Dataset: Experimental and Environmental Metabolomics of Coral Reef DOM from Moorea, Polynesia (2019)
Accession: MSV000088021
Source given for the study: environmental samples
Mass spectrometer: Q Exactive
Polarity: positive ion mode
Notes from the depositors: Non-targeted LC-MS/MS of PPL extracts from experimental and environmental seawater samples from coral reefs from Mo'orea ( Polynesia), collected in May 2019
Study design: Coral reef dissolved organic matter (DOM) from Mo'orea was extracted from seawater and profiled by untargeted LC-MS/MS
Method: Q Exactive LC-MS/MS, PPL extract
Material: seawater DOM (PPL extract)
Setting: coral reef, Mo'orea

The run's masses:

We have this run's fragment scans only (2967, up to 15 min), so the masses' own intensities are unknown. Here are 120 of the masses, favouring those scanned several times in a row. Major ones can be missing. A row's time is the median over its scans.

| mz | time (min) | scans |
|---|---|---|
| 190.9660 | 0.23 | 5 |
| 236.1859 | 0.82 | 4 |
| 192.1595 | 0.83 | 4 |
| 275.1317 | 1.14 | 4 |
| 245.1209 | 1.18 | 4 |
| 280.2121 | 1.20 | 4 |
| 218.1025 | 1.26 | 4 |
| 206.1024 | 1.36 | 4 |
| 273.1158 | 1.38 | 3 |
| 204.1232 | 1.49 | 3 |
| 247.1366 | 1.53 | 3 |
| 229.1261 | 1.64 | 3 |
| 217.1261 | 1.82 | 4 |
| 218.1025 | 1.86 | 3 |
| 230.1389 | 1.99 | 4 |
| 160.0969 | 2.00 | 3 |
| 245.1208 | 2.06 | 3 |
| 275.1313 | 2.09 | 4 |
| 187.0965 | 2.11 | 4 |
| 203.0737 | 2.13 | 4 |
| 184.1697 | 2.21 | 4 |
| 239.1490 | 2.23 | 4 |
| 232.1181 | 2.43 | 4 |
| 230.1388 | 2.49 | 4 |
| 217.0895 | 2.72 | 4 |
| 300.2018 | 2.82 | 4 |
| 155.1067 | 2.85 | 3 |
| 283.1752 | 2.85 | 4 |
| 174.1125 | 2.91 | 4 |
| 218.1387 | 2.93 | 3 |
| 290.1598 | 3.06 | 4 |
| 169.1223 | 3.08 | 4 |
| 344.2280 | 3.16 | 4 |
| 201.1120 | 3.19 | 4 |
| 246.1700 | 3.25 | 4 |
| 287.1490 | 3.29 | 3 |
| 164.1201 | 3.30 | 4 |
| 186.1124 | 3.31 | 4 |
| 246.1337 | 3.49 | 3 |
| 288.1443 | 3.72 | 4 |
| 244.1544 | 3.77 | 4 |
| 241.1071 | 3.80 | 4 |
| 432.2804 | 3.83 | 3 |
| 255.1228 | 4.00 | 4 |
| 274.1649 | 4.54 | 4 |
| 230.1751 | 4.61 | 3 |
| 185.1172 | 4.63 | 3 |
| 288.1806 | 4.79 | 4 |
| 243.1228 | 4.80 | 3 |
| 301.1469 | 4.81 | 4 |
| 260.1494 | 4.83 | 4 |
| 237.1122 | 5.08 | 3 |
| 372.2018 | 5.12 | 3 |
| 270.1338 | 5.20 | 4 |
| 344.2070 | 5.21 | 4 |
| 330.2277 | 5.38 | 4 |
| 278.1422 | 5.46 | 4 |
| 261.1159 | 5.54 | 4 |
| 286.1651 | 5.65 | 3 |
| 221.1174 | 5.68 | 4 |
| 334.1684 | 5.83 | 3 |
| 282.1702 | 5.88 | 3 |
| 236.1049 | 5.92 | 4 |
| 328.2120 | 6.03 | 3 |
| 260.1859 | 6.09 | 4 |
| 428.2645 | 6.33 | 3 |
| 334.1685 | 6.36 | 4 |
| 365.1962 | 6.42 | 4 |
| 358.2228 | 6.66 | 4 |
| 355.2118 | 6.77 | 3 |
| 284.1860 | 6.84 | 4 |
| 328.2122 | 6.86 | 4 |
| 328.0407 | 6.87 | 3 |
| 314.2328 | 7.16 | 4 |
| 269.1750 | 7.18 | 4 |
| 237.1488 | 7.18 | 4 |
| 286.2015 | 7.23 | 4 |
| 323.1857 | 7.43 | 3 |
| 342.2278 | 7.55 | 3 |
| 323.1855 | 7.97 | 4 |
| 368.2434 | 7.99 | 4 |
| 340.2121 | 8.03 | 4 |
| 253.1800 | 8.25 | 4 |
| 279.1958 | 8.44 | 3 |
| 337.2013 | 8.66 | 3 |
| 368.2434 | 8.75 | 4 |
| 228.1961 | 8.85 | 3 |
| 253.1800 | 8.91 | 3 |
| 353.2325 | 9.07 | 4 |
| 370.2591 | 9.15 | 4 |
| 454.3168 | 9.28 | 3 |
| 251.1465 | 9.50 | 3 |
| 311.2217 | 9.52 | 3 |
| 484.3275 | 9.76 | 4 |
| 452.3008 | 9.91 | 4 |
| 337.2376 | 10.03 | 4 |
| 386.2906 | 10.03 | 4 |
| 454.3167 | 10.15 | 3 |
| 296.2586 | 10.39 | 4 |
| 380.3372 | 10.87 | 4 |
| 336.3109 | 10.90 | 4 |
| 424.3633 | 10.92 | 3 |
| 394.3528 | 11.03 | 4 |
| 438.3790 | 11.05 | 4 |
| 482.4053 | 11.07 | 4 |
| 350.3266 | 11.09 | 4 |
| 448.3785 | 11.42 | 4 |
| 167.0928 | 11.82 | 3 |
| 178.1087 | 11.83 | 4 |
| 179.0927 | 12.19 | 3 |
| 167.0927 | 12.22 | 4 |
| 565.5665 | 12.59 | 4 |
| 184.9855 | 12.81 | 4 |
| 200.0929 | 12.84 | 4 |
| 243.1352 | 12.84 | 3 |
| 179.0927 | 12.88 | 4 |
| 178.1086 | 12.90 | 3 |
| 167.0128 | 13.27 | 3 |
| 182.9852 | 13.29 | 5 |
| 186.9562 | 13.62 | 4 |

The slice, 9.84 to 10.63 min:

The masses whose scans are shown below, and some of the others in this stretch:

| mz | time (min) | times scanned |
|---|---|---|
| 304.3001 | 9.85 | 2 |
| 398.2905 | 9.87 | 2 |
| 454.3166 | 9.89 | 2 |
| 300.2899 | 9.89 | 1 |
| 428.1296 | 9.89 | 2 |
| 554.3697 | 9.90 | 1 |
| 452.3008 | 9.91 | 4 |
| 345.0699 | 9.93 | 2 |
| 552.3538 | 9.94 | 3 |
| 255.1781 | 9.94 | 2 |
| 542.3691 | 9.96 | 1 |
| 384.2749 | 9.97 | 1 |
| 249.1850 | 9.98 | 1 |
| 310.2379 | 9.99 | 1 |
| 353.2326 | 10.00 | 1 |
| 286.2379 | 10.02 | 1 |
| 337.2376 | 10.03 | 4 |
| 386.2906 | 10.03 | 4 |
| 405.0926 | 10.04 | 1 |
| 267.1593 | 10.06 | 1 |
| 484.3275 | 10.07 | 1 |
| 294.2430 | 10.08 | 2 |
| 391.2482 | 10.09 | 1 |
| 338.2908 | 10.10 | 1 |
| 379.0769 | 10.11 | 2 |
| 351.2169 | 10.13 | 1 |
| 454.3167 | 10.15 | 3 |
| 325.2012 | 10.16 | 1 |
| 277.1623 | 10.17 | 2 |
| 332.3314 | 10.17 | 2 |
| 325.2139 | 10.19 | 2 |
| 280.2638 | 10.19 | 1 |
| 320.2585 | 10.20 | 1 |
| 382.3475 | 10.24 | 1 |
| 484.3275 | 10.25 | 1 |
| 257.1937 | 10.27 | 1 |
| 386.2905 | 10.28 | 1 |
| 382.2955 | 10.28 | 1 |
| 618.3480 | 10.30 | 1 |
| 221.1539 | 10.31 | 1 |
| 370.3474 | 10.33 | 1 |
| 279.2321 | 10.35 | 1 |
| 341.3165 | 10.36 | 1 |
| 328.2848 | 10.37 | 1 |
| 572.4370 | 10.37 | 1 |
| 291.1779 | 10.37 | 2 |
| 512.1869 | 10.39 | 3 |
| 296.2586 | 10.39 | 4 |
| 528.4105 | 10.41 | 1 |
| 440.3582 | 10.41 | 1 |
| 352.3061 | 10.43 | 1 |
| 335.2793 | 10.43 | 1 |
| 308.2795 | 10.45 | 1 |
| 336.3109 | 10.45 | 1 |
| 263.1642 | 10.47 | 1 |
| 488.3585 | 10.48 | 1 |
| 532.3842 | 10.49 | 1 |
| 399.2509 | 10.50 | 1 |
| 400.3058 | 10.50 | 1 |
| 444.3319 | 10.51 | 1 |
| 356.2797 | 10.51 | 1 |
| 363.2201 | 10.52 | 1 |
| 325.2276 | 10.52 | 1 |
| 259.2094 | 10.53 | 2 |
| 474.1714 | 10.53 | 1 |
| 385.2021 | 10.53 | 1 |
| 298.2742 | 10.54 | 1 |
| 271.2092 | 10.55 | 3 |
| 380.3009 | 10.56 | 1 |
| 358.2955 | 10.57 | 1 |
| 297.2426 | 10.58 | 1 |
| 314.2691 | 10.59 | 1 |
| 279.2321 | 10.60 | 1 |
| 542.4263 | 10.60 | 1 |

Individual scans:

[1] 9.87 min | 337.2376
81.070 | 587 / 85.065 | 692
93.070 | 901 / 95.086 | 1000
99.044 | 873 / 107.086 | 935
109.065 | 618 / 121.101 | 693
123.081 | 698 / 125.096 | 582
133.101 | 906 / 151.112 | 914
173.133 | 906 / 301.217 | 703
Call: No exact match. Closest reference: FA 18:2;O3 ([M+H-2H2O]+ 293.2111), shifted by +44.0262 (+C2H4O). That gives C20H33O4+. Treat the relationship as a lead only.
Peaks: 301.217 = C20H29O2+; 173.133 = C13H17+; 151.112 = C10H15O+; 125.096 = C8H13O+; 109.065 = C7H9O+; 107.086 = C8H11+; 99.044 = C5H7O2+; 95.086 = C7H11+; 93.070 = C7H9+; 81.070 = C6H9+

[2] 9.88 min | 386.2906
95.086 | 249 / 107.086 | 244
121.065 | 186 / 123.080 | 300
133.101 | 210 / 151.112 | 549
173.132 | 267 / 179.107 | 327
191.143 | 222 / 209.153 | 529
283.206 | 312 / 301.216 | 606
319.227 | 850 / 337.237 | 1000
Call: The ion is C21H40NO5+. (p = 0.99).
Peaks: 337.237 = C20H33O4+; 319.227 = C20H31O3+; 301.216 = C20H29O2+; 283.206 = C20H27O+; 209.153 = C13H21O2+; 191.143 = C13H19O+; 179.107 = C11H15O2+; 173.132 = C13H17+; 151.112 = C10H15O+; 121.065 = C8H9O+; 107.086 = C8H11+; 95.086 = C7H11+

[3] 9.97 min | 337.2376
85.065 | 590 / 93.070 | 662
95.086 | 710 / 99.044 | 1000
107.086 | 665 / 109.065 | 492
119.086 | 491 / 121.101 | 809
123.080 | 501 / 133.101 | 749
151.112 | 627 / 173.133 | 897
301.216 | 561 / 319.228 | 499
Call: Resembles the [M+H-2H2O]+ spectrum of FA 18:2;O3 (m/z 293.2111); the precursor differs by +C2H4O. Ion formula C20H33O4+. The scaffold is a hypothesis.
Peaks: 301.216 = C20H29O2+; 173.133 = C13H17+; 151.112 = C10H15O+; 119.086 = C9H11+; 109.065 = C7H9O+; 107.086 = C8H11+; 99.044 = C5H7O2+; 95.086 = C7H11+; 93.070 = C7H9+

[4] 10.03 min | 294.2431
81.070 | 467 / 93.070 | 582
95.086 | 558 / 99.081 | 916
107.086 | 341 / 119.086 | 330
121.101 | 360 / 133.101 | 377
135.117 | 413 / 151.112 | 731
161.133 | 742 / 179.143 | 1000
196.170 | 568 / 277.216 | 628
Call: The ion is C18H32NO2+. (p = 0.99).
Peaks: 277.216 = C18H29O2+; 196.170 = C12H22NO+; 179.143 = C12H19O+; 161.133 = C12H17+; 151.112 = C10H15O+; 135.117 = C10H15+; 119.086 = C9H11+; 107.086 = C8H11+; 99.081 = C6H11O+; 95.086 = C7H11+; 93.070 = C7H9+; 81.070 = C6H9+

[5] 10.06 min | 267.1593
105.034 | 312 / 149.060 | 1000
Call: The ion is C15H23O4+. (p = 1.00). Likely class: Benzene and substituted derivatives.
Peaks: 149.060 = C9H9O2+; 105.034 = C7H5O+

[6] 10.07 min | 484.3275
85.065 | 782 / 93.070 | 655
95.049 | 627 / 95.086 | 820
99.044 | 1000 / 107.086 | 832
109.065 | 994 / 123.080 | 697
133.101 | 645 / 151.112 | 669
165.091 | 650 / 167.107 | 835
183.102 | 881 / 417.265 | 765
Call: Ion C26H46NO7+, likely [M+NH4]+ of C26H42O7; structure open. (p = 0.94).
Peaks: 183.102 = C10H15O3+; 167.107 = C10H15O2+; 165.091 = C10H13O2+; 151.112 = C10H15O+; 109.065 = C7H9O+; 107.086 = C8H11+; 99.044 = C5H7O2+; 95.086 = C7H11+; 95.049 = C6H7O+; 93.070 = C7H9+; 85.065 = C5H9O+

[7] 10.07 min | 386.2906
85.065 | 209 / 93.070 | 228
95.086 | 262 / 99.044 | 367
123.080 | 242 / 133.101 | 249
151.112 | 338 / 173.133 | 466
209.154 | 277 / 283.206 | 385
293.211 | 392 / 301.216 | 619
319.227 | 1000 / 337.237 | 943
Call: Ion C21H40NO5+, likely [M+NH4]+ of C21H36O5; structure open. (p = 0.98).
Peaks: 337.237 = C20H33O4+; 319.227 = C20H31O3+; 301.216 = C20H29O2+; 293.211 = C18H29O3+; 283.206 = C20H27O+; 209.154 = C13H21O2+; 173.133 = C13H17+; 151.112 = C10H15O+; 99.044 = C5H7O2+; 95.086 = C7H11+; 93.070 = C7H9+; 85.065 = C5H9O+

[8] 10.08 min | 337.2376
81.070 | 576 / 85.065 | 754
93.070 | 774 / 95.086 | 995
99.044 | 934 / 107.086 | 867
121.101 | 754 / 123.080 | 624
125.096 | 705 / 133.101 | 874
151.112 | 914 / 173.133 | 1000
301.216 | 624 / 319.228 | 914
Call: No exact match. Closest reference: FA 18:2;O3 ([M+H-2H2O]+ 293.2111), shifted by +44.0262 (+C2H4O). Ion formula C20H33O4+. The scaffold is a hypothesis.
Peaks: 301.216 = C20H29O2+; 173.133 = C13H17+; 151.112 = C10H15O+; 125.096 = C8H13O+; 107.086 = C8H11+; 99.044 = C5H7O2+; 95.086 = C7H11+; 93.070 = C7H9+; 81.070 = C6H9+

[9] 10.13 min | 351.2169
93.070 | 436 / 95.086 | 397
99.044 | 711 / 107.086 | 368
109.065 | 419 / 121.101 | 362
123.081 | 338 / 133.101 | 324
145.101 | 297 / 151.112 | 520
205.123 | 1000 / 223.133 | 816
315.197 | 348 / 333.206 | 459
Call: Ion formula probably C20H31O5+. (p = 0.75).
Peaks: 333.206 = C20H29O4+; 315.197 = C20H27O3+; 223.133 = C13H19O3+; 205.123 = C13H17O2+; 151.112 = C10H15O+; 109.065 = C7H9O+; 107.086 = C8H11+; 99.044 = C5H7O2+; 95.086 = C7H11+; 93.070 = C7H9+

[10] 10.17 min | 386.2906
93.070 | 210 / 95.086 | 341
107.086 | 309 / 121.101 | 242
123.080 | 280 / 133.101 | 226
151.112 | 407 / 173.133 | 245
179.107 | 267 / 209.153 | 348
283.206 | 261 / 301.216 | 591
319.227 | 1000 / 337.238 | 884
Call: Ion C21H40NO5+, likely [M+NH4]+ of C21H36O5; structure open. (p = 0.98).
Peaks: 337.238 = C20H33O4+; 319.227 = C20H31O3+; 301.216 = C20H29O2+; 283.206 = C20H27O+; 209.153 = C13H21O2+; 179.107 = C11H15O2+; 173.133 = C13H17+; 151.112 = C10H15O+; 107.086 = C8H11+; 95.086 = C7H11+; 93.070 = C7H9+

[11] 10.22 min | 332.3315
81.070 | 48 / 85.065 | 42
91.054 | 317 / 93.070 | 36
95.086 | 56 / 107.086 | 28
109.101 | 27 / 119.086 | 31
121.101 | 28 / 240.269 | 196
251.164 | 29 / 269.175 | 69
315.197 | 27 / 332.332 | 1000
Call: The ion is C23H42N+. (p = 0.99).
Peaks: 332.332 = precursor; 240.269 = C16H34N+; 119.086 = C9H11+; 109.101 = C8H13+; 107.086 = C8H11+; 95.086 = C7H11+; 93.070 = C7H9+; 91.054 = C7H7+; 81.070 = C6H9+

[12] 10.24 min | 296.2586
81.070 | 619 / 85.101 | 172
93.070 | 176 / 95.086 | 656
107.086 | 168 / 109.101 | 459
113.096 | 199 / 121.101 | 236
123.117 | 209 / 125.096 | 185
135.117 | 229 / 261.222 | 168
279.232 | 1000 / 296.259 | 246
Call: The ion is C18H34NO2+. (p = 1.00).
Peaks: 296.259 = precursor; 279.232 = C18H31O2+; 261.222 = C18H29O+; 135.117 = C10H15+; 125.096 = C8H13O+; 123.117 = C9H15+; 113.096 = C7H13O+; 109.101 = C8H13+; 107.086 = C8H11+; 95.086 = C7H11+; 93.070 = C7H9+; 85.101 = C6H13+; 81.070 = C6H9+

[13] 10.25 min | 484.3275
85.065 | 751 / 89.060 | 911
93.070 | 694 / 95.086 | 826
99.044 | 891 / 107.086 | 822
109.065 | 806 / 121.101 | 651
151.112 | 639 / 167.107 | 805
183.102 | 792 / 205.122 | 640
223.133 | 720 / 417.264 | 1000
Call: Ion C26H46NO7+, likely [M+NH4]+ of C26H42O7; structure open. (p = 0.93).
Peaks: 417.264 = C25H37O5+; 223.133 = C13H19O3+; 205.122 = C13H17O2+; 183.102 = C10H15O3+; 167.107 = C10H15O2+; 151.112 = C10H15O+; 109.065 = C7H9O+; 107.086 = C8H11+; 99.044 = C5H7O2+; 95.086 = C7H11+; 93.070 = C7H9+; 85.065 = C5H9O+

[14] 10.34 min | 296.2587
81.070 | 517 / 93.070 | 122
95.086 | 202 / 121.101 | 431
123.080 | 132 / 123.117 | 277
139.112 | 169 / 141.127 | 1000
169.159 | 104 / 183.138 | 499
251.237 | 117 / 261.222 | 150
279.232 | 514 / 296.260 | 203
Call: The ion is C18H34NO2+. (p = 1.00).
Peaks: 296.260 = precursor; 279.232 = C18H31O2+; 261.222 = C18H29O+; 251.237 = C17H31O+; 183.138 = C11H19O2+; 169.159 = C11H21O+; 141.127 = C9H17O+; 139.112 = C9H15O+; 123.117 = C9H15+; 95.086 = C7H11+; 93.070 = C7H9+; 81.070 = C6H9+

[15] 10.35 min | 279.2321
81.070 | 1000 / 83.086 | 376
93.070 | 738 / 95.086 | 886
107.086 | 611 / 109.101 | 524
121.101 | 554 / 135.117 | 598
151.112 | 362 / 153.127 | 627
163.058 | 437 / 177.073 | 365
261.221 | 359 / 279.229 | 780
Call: The ion is C18H31O2+. (p = 1.00).
Peaks: 279.229 = precursor; 261.221 = C18H29O+; 153.127 = C10H17O+; 151.112 = C10H15O+; 135.117 = C10H15+; 109.101 = C8H13+; 107.086 = C8H11+; 95.086 = C7H11+; 93.070 = C7H9+; 83.086 = C6H11+; 81.070 = C6H9+

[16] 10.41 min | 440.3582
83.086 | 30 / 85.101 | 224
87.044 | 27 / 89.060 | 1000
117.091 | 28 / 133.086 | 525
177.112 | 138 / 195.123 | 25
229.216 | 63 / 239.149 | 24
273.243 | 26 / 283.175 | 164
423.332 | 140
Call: Ion C22H50NO7+, likely [M+NH4]+ of C22H46O7; structure open. (p = 0.99). Likely class: Organooxygen compounds.
Peaks: 423.332 = C22H47O7+; 283.175 = C12H27O7+; 229.216 = C14H29O2+; 177.112 = C8H17O4+; 89.060 = C4H9O2+; 85.101 = C6H13+
Candidates for C22H46O7 [M+NH4]+, with the chance of each: CCCCCCCCCCOCCOCCOCCOCCOCCOCCO 45%; CC(C)CCCCCCCOCCOCCOCCOCCOCCOCCO 6%; other 49%

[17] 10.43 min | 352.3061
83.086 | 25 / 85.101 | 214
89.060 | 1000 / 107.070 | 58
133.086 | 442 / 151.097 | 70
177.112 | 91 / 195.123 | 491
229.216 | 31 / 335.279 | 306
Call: Ion C18H42NO5+, likely [M+NH4]+ of C18H38O5; structure open. (p = 0.99). Likely class: Organooxygen compounds.
Peaks: 335.279 = C18H39O5+; 195.123 = C8H19O5+; 151.097 = C6H15O4+; 107.070 = C4H11O3+; 85.101 = C6H13+
Candidates for C18H38O5 [M+NH4]+, with the chance of each: 2-[2-[2-(2-decoxyethoxy)ethoxy]ethoxy]ethanol, CCCCCCCCCCOCCOCCOCCOCCO 37%; 2-[2-[2-[2-(8-methylnonoxy)ethoxy]ethoxy]ethoxy]ethanol, CC(C)CCCCCCCOCCOCCOCCOCCO 5%; other 58%

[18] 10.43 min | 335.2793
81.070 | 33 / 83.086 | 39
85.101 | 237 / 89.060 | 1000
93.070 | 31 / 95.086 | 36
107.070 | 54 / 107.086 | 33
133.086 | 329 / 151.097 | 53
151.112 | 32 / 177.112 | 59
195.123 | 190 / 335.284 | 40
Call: Elutes with scan 17, and the two masses fit one molecule, C18H38O5, as [M+NH4]+ there and [M+H]+ here. So this ion is probably C18H39O5+.
Peaks: 195.123 = C8H19O5+; 151.097 = C6H15O4+; 107.070 = C4H11O3+; 85.101 = C6H13+

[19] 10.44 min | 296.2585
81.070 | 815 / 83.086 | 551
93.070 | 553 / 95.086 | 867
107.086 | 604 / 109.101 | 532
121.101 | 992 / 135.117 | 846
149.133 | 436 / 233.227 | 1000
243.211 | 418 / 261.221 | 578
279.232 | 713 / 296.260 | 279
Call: The ion is C18H34NO2+. (p = 0.98).
Peaks: 296.260 = precursor; 279.232 = C18H31O2+; 261.221 = C18H29O+; 243.211 = C18H27+; 233.227 = C17H29+; 149.133 = C11H17+; 135.117 = C10H15+; 109.101 = C8H13+; 107.086 = C8H11+; 95.086 = C7H11+; 93.070 = C7H9+; 83.086 = C6H11+; 81.070 = C6H9+

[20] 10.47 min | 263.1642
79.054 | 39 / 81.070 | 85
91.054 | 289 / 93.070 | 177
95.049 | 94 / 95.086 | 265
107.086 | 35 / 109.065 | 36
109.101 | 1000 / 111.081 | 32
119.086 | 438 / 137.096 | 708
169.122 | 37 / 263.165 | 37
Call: The ion is C16H23O3+. (p = 1.00).
Peaks: 263.165 = precursor; 137.096 = C9H13O+; 119.086 = C9H11+; 109.101 = C8H13+; 95.086 = C7H11+; 95.049 = C6H7O+; 93.070 = C7H9+; 91.054 = C7H7+; 81.070 = C6H9+

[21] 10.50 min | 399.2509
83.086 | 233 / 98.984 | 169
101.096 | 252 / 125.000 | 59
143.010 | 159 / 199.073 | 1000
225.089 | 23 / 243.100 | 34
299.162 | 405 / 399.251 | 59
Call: Neutral formula C18H39O7P ([M+H]+); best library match Tri(butoxyethyl)phosphate, SMILES CCCCOCCOP(=O)(OCCOCCCC)OCCOCCCC.
Peaks: 399.251 = precursor; 299.162 = C12H28O6P+ (*OP(=O)(OCCOCCCC)OCCOCCCC); 243.100 = C8H20O6P+; 225.089 = C8H18O5P+; 199.073 = C6H16O5P+; 143.010 = C2H8O5P+; 125.000 = C2H6O4P+; 101.096 = C6H13O+ (*CCOCCCC); 98.984 = H4O4P+; 83.086 = C6H11+

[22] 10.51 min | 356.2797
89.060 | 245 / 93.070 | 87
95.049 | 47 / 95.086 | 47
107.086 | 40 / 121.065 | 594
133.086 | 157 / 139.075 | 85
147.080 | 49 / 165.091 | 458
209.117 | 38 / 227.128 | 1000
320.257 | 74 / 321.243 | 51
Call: The ion is C20H38NO4+. (p = 1.00).
Peaks: 321.243 = C20H33O3+; 227.128 = C12H19O4+; 165.091 = C10H13O2+; 147.080 = C10H11O+; 139.075 = C8H11O2+; 121.065 = C8H9O+; 95.086 = C7H11+; 95.049 = C6H7O+; 93.070 = C7H9+

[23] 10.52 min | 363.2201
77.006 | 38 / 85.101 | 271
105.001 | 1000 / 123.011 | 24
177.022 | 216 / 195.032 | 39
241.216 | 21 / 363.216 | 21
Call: Ion C18H35O5S+, likely [M+H]+ of C18H34O5S; structure open. (p = 0.98). Likely class: Carboxylic acids and derivatives.
Peaks: 363.216 = precursor; 177.022 = C6H9O4S+; 105.001 = C3H5O2S+; 85.101 = C6H13+
Candidates for C18H34O5S [M+H]+, with the chance of each: CCCCCCCCCCCCOC(=O)CCS(=O)CCC(=O)O (in silico) 12%; other 88%

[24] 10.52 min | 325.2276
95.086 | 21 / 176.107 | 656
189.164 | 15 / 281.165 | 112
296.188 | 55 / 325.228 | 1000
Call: The ion is C21H29N2O+. (p = 1.00). Likely class: Benzene and substituted derivatives.
Peaks: 325.228 = precursor; 281.165 = C18H21N2O+; 176.107 = C11H14NO+

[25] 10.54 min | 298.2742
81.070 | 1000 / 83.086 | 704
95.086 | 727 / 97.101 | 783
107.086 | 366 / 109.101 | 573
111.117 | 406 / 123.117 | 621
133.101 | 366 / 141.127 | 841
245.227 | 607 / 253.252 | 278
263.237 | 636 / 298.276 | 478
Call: The ion is C18H36NO2+. (p = 1.00). Likely class: Fatty Acyls.
Peaks: 298.276 = precursor; 263.237 = C18H31O+; 253.252 = C17H33O+; 245.227 = C18H29+; 141.127 = C9H17O+; 123.117 = C9H15+; 111.117 = C8H15+; 109.101 = C8H13+; 107.086 = C8H11+; 97.101 = C7H13+; 95.086 = C7H11+; 83.086 = C6H11+; 81.070 = C6H9+

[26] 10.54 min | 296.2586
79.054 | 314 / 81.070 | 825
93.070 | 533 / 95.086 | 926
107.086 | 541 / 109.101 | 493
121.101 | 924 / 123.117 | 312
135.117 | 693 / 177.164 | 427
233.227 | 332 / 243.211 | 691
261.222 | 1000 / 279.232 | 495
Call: The ion is C18H34NO2+. (p = 0.99).
Peaks: 279.232 = C18H31O2+; 261.222 = C18H29O+; 243.211 = C18H27+; 233.227 = C17H29+; 177.164 = C13H21+; 135.117 = C10H15+; 123.117 = C9H15+; 109.101 = C8H13+; 107.086 = C8H11+; 95.086 = C7H11+; 93.070 = C7H9+; 81.070 = C6H9+; 79.054 = C6H7+

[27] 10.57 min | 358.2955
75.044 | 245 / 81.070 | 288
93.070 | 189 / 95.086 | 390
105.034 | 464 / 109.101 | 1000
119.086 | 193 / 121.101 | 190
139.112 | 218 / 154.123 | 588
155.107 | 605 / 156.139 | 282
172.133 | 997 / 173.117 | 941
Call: The ion is C20H40NO4+. (p = 0.93).
Peaks: 173.117 = C9H17O3+; 172.133 = C9H18NO2+; 156.139 = C9H18NO+; 155.107 = C9H15O2+; 154.123 = C9H16NO+; 139.112 = C9H15O+; 119.086 = C9H11+; 109.101 = C8H13+; 105.034 = C7H5O+; 95.086 = C7H11+; 93.070 = C7H9+; 81.070 = C6H9+; 75.044 = C3H7O2+

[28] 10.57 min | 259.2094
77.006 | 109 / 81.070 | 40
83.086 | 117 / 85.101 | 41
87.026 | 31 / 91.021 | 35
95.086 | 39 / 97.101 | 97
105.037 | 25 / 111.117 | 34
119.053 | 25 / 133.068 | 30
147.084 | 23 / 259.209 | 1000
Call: Ion C15H31OS+, likely [M+H]+ of C15H30OS; structure open. (p = 0.91).
Peaks: 259.209 = precursor; 147.084 = C7H15OS+; 133.068 = C6H13OS+; 119.053 = C5H11OS+; 111.117 = C8H15+; 105.037 = C4H9OS+; 97.101 = C7H13+; 95.086 = C7H11+; 91.021 = C3H7OS+; 87.026 = C4H7S+; 85.101 = C6H13+; 83.086 = C6H11+; 81.070 = C6H9+; 77.006 = C2H5OS+

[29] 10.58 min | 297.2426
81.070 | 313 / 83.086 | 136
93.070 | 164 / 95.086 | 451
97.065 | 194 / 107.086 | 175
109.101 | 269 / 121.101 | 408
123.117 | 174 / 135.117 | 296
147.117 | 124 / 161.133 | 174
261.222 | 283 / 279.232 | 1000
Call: The ion is C18H33O3+. (p = 1.00).
Peaks: 279.232 = C18H31O2+; 261.222 = C18H29O+; 161.133 = C12H17+; 147.117 = C11H15+; 135.117 = C10H15+; 123.117 = C9H15+; 109.101 = C8H13+; 107.086 = C8H11+; 97.065 = C6H9O+; 95.086 = C7H11+; 93.070 = C7H9+; 83.086 = C6H11+; 81.070 = C6H9+

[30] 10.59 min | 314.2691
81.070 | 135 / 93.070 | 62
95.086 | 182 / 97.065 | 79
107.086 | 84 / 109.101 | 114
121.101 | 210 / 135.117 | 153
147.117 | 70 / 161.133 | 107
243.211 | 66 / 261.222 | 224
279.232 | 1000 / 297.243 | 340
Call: The ion is C18H36NO3+. (p = 1.00).
Peaks: 297.243 = C18H33O3+; 279.232 = C18H31O2+; 261.222 = C18H29O+; 243.211 = C18H27+; 161.133 = C12H17+; 147.117 = C11H15+; 135.117 = C10H15+; 109.101 = C8H13+; 107.086 = C8H11+; 97.065 = C6H9O+; 95.086 = C7H11+; 93.070 = C7H9+; 81.070 = C6H9+

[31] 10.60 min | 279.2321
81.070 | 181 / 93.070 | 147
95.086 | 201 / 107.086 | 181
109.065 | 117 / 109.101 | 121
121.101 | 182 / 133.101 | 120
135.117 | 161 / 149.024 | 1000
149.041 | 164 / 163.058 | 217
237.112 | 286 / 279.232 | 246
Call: The ion is C18H31O2+. (p = 1.00).
Peaks: 279.232 = precursor; 135.117 = C10H15+; 109.101 = C8H13+; 109.065 = C7H9O+; 107.086 = C8H11+; 95.086 = C7H11+; 93.070 = C7H9+; 81.070 = C6H9+

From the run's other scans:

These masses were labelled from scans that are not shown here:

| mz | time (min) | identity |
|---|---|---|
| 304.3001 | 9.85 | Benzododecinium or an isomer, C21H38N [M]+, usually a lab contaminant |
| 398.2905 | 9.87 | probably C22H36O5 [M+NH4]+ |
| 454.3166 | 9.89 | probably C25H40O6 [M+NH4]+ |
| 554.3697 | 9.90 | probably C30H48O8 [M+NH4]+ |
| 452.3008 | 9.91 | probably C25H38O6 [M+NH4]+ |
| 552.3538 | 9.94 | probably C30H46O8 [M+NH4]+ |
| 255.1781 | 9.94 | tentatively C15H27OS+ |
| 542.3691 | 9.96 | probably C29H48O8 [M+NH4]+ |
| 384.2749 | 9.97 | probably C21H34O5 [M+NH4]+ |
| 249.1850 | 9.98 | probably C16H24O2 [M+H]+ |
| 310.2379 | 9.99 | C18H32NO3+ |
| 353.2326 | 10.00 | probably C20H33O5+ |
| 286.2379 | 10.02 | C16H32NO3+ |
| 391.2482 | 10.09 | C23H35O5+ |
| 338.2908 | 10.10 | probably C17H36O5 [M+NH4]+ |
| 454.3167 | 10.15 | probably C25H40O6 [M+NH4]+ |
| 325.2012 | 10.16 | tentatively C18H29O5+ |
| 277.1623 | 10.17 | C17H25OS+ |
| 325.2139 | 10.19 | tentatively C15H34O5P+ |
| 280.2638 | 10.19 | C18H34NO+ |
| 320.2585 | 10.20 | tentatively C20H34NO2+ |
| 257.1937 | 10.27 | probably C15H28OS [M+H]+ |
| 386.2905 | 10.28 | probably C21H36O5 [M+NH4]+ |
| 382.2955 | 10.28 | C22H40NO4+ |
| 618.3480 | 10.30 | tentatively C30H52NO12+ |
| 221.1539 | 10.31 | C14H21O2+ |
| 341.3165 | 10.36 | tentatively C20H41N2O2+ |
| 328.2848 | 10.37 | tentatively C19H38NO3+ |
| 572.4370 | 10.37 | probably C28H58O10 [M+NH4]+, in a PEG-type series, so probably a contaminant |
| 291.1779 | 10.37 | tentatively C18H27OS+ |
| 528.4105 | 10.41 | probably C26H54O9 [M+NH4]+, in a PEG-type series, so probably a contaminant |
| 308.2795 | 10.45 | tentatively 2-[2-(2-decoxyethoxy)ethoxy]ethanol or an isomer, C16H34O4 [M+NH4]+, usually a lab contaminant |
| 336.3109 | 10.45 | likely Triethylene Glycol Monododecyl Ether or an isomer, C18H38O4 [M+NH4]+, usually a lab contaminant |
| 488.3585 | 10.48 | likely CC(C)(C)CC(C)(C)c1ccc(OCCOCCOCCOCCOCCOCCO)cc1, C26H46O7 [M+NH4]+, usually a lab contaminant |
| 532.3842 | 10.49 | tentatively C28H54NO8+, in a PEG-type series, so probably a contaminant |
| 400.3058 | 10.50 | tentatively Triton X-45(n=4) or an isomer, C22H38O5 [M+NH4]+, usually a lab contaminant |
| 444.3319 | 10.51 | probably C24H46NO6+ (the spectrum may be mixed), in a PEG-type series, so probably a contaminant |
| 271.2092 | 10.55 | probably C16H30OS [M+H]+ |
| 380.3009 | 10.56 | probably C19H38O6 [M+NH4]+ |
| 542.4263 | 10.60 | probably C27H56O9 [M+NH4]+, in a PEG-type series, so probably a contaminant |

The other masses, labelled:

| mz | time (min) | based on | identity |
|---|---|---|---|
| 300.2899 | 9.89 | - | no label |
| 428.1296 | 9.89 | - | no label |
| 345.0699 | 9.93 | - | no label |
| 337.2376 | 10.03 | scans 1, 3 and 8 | C20H33O4+ |
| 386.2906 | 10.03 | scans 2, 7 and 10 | probably C21H36O5 [M+NH4]+ |
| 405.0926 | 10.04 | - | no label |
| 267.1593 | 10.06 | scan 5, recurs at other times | C15H23O4+ (perhaps background, or a peak's tail) |
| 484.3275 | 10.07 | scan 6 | probably C26H42O7 [M+NH4]+ |
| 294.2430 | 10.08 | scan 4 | C18H32NO2+ |
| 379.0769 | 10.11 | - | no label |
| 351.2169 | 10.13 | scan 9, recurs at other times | tentatively C20H31O5+ (perhaps background, or a peak's tail) |
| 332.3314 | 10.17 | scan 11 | C23H42N+ |
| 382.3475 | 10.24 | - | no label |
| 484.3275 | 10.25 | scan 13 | probably C26H42O7 [M+NH4]+ |
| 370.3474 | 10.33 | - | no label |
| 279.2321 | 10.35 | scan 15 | C18H31O2+ |
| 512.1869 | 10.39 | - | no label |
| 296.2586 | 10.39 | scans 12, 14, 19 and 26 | C18H34NO2+ |
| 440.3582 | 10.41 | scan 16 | probably C22H46O7 [M+NH4]+, in a PEG-type series, so probably a contaminant |
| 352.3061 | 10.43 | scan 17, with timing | probably [M+NH4]+ of the molecule that gives 335.2793 (C18H38O5) |
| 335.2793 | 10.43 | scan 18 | probably C18H38O5 [M+H]+ |
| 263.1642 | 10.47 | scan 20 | C16H23O3+ |
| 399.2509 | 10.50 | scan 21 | putatively Tri(butoxyethyl)phosphate, C18H39O7P [M+H]+, usually a lab contaminant |
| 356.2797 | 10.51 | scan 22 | C20H38NO4+, in a PEG-type series, so probably a contaminant |
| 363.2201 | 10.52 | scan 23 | probably C18H34O5S [M+H]+ |
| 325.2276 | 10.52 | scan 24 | C21H29N2O+ |
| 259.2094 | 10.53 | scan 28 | probably C15H30OS [M+H]+ |
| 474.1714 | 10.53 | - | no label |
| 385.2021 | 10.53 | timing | probably [M+Na]+ of the molecule that gives 363.2201 (C18H34O5S) |
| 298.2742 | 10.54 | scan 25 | C18H36NO2+ |
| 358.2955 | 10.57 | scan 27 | C20H40NO4+ |
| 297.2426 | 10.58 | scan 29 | C18H33O3+ |
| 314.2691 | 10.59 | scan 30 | C18H36NO3+ |
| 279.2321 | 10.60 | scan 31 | C18H31O2+ |

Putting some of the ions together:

- At 10.43 min, 2 masses probably come from one molecule, C18H38O5: 335.2793 [M+H]+ and 352.3061 [M+NH4]+.
- At 10.52 min, 2 masses probably come from one molecule, C18H34O5S: 363.2201 [M+H]+ and 385.2021 [M+Na]+.